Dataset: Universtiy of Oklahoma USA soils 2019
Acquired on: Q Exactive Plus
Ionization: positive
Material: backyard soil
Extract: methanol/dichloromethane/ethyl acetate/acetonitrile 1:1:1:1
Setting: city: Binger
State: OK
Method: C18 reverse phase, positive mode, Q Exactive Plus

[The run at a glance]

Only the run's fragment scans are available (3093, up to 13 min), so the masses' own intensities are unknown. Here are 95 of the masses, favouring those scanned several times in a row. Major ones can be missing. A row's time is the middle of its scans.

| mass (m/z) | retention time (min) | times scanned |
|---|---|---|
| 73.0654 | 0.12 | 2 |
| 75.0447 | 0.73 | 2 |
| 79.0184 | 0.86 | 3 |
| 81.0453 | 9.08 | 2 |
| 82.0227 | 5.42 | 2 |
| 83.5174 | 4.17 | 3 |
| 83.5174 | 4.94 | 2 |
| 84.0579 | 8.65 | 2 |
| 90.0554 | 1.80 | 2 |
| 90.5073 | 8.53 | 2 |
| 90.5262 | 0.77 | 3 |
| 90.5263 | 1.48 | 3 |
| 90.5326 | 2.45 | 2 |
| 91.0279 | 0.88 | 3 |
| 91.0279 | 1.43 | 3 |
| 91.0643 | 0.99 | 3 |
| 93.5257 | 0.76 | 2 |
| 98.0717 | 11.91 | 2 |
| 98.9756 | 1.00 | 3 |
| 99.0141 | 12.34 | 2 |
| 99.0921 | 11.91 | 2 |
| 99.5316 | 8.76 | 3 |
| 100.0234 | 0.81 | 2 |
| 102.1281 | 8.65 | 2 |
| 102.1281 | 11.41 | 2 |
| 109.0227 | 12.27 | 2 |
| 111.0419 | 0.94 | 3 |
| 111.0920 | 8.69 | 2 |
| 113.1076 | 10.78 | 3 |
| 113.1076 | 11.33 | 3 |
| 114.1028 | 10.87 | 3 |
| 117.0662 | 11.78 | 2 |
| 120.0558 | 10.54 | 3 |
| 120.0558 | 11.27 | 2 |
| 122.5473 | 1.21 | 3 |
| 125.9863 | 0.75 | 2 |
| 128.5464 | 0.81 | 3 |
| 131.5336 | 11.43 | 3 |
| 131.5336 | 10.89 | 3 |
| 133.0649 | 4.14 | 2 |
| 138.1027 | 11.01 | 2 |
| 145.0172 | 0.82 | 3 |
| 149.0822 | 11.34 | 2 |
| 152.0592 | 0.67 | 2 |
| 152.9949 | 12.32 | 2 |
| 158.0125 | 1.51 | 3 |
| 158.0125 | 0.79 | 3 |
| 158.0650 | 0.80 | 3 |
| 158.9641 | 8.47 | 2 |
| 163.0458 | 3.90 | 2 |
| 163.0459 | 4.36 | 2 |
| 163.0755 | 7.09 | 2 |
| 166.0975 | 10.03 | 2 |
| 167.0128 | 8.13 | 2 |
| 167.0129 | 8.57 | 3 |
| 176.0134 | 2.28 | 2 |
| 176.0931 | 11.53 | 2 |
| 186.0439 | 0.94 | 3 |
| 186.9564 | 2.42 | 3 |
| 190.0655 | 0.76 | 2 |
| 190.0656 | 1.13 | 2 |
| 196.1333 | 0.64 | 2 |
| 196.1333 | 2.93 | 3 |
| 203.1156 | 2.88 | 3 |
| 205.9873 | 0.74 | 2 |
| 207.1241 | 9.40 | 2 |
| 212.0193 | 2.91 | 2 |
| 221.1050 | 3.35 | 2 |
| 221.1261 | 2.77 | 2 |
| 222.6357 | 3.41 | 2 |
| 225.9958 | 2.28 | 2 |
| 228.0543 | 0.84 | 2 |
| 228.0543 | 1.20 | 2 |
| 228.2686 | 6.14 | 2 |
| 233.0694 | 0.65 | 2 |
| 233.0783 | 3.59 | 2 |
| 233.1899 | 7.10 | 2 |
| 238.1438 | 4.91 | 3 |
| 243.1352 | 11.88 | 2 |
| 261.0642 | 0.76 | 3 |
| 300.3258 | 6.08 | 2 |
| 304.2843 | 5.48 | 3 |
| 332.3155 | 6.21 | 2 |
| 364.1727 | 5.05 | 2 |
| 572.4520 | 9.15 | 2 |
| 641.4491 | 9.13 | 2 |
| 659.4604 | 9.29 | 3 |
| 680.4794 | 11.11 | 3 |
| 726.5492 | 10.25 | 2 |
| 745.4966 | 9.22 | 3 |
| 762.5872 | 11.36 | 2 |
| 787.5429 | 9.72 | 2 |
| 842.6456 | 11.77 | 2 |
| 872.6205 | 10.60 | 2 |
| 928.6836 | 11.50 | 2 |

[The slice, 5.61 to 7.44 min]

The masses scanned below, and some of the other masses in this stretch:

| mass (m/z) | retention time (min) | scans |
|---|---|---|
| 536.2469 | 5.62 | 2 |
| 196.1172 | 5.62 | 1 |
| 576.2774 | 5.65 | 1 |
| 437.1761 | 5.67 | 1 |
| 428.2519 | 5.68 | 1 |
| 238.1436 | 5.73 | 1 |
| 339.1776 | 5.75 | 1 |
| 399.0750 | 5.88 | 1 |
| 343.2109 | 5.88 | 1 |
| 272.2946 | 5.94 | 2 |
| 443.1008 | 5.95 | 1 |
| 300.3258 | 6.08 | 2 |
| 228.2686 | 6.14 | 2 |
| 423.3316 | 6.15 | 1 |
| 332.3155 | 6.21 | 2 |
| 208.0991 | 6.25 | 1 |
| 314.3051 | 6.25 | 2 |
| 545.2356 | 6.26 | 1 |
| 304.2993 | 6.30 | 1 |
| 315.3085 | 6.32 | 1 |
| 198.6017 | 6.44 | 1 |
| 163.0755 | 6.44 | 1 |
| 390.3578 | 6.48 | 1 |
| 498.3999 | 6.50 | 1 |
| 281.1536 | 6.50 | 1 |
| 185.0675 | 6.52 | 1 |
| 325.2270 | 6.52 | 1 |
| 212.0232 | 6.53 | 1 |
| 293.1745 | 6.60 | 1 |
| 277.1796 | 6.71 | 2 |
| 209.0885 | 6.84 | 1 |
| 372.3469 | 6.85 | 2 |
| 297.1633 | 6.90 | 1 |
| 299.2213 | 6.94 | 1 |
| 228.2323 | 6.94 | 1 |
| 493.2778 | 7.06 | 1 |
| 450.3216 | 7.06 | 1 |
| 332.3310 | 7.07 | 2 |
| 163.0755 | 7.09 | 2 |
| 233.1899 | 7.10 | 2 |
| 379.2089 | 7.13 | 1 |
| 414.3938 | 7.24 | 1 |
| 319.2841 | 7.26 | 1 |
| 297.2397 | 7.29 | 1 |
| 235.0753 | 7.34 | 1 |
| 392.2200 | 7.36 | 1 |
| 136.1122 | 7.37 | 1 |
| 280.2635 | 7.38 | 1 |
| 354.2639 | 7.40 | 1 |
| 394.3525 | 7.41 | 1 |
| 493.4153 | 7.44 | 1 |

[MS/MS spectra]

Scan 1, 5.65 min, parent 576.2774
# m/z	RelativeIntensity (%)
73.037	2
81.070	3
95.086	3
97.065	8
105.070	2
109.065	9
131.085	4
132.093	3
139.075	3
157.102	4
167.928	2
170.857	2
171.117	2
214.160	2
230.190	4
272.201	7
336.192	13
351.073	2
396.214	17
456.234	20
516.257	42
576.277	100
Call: Ranked ion formulas (unconfirmed): C23H47NO13P+, score 0.14. Mass differences fit C2H4O2 to 516.257, C6H12O6 to 396.214. Small ions: 171.117 C13H15+, 157.102 C12H13+, 131.085 C10H11+, 105.070 C8H9+, 95.086 C7H11+, 81.070 C6H9+.

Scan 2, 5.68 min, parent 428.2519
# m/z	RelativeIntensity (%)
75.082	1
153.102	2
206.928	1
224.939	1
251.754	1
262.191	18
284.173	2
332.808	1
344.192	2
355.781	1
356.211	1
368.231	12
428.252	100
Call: Ion C22H35N3NaO4+, likely [M+Na]+ of C22H35N3O4; structure open.
Annotated peaks: m/z 153.102 C8H13N2O+; m/z 284.173 C15H23N3NaO+; m/z 344.192 C17H27N3NaO3+; m/z 368.231 C20H31N3NaO2+; m/z 428.252 C22H35N3NaO4+ precursor

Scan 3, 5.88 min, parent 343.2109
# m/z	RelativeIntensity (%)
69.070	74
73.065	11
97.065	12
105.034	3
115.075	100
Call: Ranked ion formulas (unconfirmed): C18H31O6+, score 0.75. If C18H31O6+: peaks explained: 115.075 C6H11O2+, 97.065 C6H9O+, 73.065 C4H9O+, 69.070 C5H9+.

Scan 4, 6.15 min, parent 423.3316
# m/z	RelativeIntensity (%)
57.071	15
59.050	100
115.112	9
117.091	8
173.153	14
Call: The ion is C22H47O7+. Likely class: Organooxygen compounds.
Candidates for C22H46O7 [M+H]+, with the chance of each: CCCCOCC(C)OCC(C)OCC(C)OCC(C)OCC(C)OCC(C)O 23%; CCCCOC(C)COC(C)COC(C)COC(C)COC(C)COC(C)CO 6%; CC(C)COC(C)COC(C)COC(C)COC(C)COC(C)COC(C)CO 5%; other 66%
Annotated peaks: m/z 57.071 C4H9+; m/z 59.050 C3H7O+; m/z 115.112 C7H15O+; m/z 117.091 C6H13O2+; m/z 173.153 C10H21O2+

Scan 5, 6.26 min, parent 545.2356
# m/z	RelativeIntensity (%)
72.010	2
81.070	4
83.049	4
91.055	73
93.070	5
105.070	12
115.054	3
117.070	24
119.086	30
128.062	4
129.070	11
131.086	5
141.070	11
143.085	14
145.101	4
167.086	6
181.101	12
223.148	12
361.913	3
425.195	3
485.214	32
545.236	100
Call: Ion C27H38NaO10+, likely [M+Na]+ of C27H38O10; structure open.
Annotated peaks: m/z 81.070 C6H9+; m/z 83.049 C5H7O+; m/z 91.055 C7H7+; m/z 93.070 C7H9+; m/z 105.070 C8H9+; m/z 115.054 C9H7+; m/z 117.070 C9H9+; m/z 119.086 C9H11+; m/z 129.070 C10H9+; m/z 131.086 C10H11+; m/z 141.070 C11H9+; m/z 143.085 C11H11+; m/z 145.101 C11H13+; m/z 167.086 C13H11+; m/z 181.101 C14H13+; m/z 223.148 C17H19+; m/z 485.214 C25H34NaO8+; m/z 545.236 C27H38NaO10+ precursor

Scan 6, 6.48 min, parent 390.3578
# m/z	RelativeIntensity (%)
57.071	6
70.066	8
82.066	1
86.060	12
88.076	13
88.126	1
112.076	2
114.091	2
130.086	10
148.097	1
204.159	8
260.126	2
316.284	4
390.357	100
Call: Ion C22H48NO4+, likely [M+H]+ of C22H47NO4; structure open.
Annotated peaks: m/z 57.071 C4H9+; m/z 70.066 C4H8N+; m/z 82.066 C5H8N+; m/z 86.060 C4H8NO+; m/z 88.076 C4H10NO+; m/z 112.076 C6H10NO+; m/z 114.091 C6H12NO+; m/z 130.086 C6H12NO2+; m/z 148.097 C6H14NO3+; m/z 204.159 C10H22NO3+; m/z 316.284 C18H38NO3+; m/z 390.357 C22H48NO4+ precursor

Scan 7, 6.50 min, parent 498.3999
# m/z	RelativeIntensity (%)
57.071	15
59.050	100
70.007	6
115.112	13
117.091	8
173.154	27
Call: Ion C25H56NO8+, likely [M+NH4]+ of C25H52O8; structure open. Likely class: Organooxygen compounds.
Candidates for C25H52O8 [M+NH4]+, with the chance of each: CCCCOCC(C)OCC(C)OCC(C)OCC(C)OCC(C)OCC(C)OCC(C)O 25%; CCCCOC(C)COC(C)COC(C)COC(C)COC(C)COC(C)COC(C)CO 7%; other 68%
Annotated peaks: m/z 57.071 C4H9+; m/z 59.050 C3H7O+; m/z 115.112 C7H15O+; m/z 117.091 C6H13O2+; m/z 173.154 C10H21O2+

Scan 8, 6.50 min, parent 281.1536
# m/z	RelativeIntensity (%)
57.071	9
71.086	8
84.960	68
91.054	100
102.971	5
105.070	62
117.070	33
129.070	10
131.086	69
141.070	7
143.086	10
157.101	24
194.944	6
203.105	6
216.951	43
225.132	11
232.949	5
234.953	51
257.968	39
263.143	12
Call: The ion is C19H21O2+.
Candidates for C19H20O2 [M+H]+, with the chance of each: 5-Hydroxy-1,7-diphenyl-6-hepten-3-one, O=C(CCc1ccccc1)CC(O)C=Cc1ccccc1 12%; other 88%
Annotated peaks: m/z 57.071 C4H9+; m/z 71.086 C5H11+; m/z 91.054 C7H7+; m/z 105.070 C8H9+; m/z 117.070 C9H9+; m/z 129.070 C10H9+; m/z 131.086 C10H11+; m/z 141.070 C11H9+; m/z 143.086 C11H11+; m/z 157.101 C12H13+; m/z 263.143 C19H19O+

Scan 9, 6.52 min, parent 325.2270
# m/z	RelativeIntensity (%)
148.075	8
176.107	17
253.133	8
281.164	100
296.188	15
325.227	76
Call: The ion is C21H29N2O+. Likely class: Benzene and substituted derivatives.
Annotated peaks: m/z 148.075 C9H10NO+; m/z 176.107 C11H14NO+; m/z 253.133 C16H17N2O+; m/z 281.164 C18H21N2O+; m/z 296.188 C19H24N2O+•; m/z 325.227 C21H29N2O+ precursor

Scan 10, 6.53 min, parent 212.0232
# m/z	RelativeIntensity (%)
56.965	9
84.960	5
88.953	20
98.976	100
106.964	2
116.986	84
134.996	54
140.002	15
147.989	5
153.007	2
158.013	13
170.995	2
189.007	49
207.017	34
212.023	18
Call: Ranked ion formulas (unconfirmed): C8H7ClN3O2+, score 0.20.

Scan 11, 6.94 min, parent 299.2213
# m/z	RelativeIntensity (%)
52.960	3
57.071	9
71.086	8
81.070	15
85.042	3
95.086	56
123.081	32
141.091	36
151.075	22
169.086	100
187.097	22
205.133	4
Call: Ion C17H31O4+, likely [M+H]+ of C17H30O4; structure open.
Annotated peaks: m/z 57.071 C4H9+; m/z 71.086 C5H11+; m/z 81.070 C6H9+; m/z 95.086 C7H11+; m/z 123.081 C8H11O+; m/z 141.091 C8H13O2+; m/z 151.075 C9H11O2+; m/z 169.086 C9H13O3+; m/z 187.097 C9H15O4+

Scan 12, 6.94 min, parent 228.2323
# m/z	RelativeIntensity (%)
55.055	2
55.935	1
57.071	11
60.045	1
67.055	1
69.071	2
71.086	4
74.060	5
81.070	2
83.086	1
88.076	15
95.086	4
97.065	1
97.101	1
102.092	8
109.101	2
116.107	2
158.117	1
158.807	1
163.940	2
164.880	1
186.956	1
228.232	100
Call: [M+H]+ of C14H29NO: Tetradecanamide, CCCCCCCCCCCCCC(N)=O, or an isomer much like it. Likely class: Fatty Acyls.
Annotated peaks: m/z 55.055 C4H7+; m/z 57.071 C4H9+; m/z 60.045 C2H6NO+; m/z 67.055 C5H7+; m/z 69.071 C5H9+; m/z 71.086 C5H11+; m/z 74.060 C3H8NO+; m/z 81.070 C6H9+; m/z 83.086 C6H11+; m/z 88.076 C4H10NO+; m/z 95.086 C7H11+; m/z 97.065 C6H9O+; m/z 97.101 C7H13+; m/z 102.092 C5H12NO+; m/z 109.101 C8H13+; m/z 116.107 C6H14NO+; m/z 228.232 C14H30NO+ precursor

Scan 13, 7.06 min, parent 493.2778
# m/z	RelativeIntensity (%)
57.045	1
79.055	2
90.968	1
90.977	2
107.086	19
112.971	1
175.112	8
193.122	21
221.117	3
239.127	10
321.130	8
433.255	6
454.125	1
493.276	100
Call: Ion C25H42NaO8+, likely [M+Na]+ of C25H42O8; structure open.
Annotated peaks: m/z 79.055 C6H7+; m/z 107.086 C8H11+; m/z 175.112 C12H15O+; m/z 193.122 C12H17O2+; m/z 321.130 C15H22NaO6+; m/z 433.255 C23H38NaO6+; m/z 493.276 C25H42NaO8+ precursor

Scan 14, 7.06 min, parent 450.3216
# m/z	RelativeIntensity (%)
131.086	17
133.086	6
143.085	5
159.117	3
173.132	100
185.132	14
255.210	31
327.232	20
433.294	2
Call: [M+NH4]+ of C26H40O5, probably CC(C)c1ccc2c(c1)CCC1C(C)(C(=O)OCCOCCOCCO)CCCC21C. Likely class: Prenol lipids.
Candidates for C26H40O5 [M+NH4]+, with the chance of each: CC(C)c1ccc2c(c1)CCC1C(C)(C(=O)OCCOCCOCCO)CCCC21C 75%; other 25%
Annotated peaks: m/z 131.086 C10H11+; m/z 143.085 C11H11+; m/z 173.132 C13H17+; m/z 185.132 C14H17+; m/z 255.210 C19H27+

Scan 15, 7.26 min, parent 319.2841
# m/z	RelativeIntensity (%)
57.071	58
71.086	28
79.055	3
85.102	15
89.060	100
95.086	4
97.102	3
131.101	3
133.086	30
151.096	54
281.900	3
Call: [M+H]+, C18H38O4, CCCCCCCCCCCCOCCOCCOCCO, Triethylene Glycol Monododecyl Ether [level 2] Chain, branch and double-bond positions are not determined.
Annotated peaks: m/z 57.071 C4H9+; m/z 71.086 C5H11+; m/z 85.102 C6H13+; m/z 97.102 C7H13+; m/z 151.096 C6H15O4+

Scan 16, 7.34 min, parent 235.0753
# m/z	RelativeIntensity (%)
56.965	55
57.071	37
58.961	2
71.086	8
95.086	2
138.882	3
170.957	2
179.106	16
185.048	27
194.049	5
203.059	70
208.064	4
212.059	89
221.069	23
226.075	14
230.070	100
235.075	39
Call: Small ions: 71.086 C5H11+, 57.071 C4H9+.

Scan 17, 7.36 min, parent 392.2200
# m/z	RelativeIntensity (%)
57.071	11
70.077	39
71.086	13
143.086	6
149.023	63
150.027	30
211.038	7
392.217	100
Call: Small ions: 143.086 C11H11+, 71.086 C5H11+, 57.071 C4H9+.

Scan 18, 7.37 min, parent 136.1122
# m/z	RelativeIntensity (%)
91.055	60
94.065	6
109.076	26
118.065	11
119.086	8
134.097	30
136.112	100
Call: The ion is C9H14N+.
Annotated peaks: m/z 91.055 C7H7+; m/z 94.065 C6H8N+; m/z 119.086 C9H11+; m/z 136.112 C9H14N+ precursor

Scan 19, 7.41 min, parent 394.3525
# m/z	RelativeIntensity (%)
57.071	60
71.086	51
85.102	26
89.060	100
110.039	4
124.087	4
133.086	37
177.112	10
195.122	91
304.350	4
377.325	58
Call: Ion C21H48NO5+, likely [M+NH4]+ of C21H44O5; structure open. Likely class: Organooxygen compounds.
Annotated peaks: m/z 57.071 C4H9+; m/z 71.086 C5H11+; m/z 85.102 C6H13+; m/z 195.122 C8H19O5+; m/z 377.325 C21H45O5+

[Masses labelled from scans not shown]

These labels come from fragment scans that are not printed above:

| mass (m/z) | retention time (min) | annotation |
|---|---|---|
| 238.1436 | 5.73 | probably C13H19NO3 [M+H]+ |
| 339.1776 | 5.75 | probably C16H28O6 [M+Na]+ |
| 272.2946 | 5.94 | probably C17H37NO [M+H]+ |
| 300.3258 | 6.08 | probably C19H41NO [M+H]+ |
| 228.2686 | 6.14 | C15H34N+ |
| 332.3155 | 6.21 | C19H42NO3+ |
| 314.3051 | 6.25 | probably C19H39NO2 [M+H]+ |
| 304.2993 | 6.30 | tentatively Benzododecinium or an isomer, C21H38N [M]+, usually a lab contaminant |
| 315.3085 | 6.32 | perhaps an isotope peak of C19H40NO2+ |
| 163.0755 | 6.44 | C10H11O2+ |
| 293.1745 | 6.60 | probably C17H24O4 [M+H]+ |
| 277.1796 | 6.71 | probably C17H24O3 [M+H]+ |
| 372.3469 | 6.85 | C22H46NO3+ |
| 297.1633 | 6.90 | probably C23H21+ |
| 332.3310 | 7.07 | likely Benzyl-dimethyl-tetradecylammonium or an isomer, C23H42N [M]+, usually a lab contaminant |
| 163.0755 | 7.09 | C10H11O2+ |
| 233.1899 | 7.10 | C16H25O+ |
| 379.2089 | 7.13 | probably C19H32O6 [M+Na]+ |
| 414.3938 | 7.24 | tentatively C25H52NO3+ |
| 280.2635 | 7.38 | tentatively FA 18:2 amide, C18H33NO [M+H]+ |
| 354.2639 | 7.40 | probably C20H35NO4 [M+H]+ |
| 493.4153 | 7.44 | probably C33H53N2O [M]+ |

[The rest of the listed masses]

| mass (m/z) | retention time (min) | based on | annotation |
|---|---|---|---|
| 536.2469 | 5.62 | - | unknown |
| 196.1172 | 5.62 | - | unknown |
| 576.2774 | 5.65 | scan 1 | unknown |
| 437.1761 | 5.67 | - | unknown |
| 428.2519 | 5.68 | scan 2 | probably C22H35N3O4 [M+Na]+ |
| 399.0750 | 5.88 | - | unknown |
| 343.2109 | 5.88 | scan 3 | unknown |
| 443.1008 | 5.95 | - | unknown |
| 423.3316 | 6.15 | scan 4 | C22H47O7+ |
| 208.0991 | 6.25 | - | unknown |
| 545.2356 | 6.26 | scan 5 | probably C27H38O10 [M+Na]+ |
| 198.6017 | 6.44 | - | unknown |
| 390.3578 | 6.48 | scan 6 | probably C22H47NO4 [M+H]+ |
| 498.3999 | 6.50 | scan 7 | probably C25H52O8 [M+NH4]+ |
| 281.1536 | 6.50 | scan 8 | C19H21O2+ |
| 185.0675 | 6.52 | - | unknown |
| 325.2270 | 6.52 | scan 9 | C21H29N2O+ |
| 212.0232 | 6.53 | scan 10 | unknown |
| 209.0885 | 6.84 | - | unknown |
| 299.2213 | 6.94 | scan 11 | probably C17H30O4 [M+H]+ |
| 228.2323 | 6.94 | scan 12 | Tetradecanamide or an isomer, C14H29NO [M+H]+, usually a lab contaminant |
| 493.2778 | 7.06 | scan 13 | probably C25H42O8 [M+Na]+ |
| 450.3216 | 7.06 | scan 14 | likely CC(C)c1ccc2c(c1)CCC1C(C)(C(=O)OCCOCCOCCO)CCCC21C, C26H40O5 [M+NH4]+, usually a lab contaminant |
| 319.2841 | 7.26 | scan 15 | putatively Triethylene Glycol Monododecyl Ether or an isomer, C18H38O4 [M+H]+, usually a lab contaminant |
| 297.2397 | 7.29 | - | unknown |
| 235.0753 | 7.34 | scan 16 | unknown |
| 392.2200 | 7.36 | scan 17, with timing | probably [M+K]+ of the molecule that gives 354.2639 (C20H35NO4) |
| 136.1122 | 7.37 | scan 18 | C9H14N+ |
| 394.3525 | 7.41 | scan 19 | probably C21H44O5 [M+NH4]+ |

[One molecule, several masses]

- At 7.40 min, 2 masses probably come from one molecule, C20H35NO4: 354.2639 [M+H]+ and 392.2200 [M+K]+.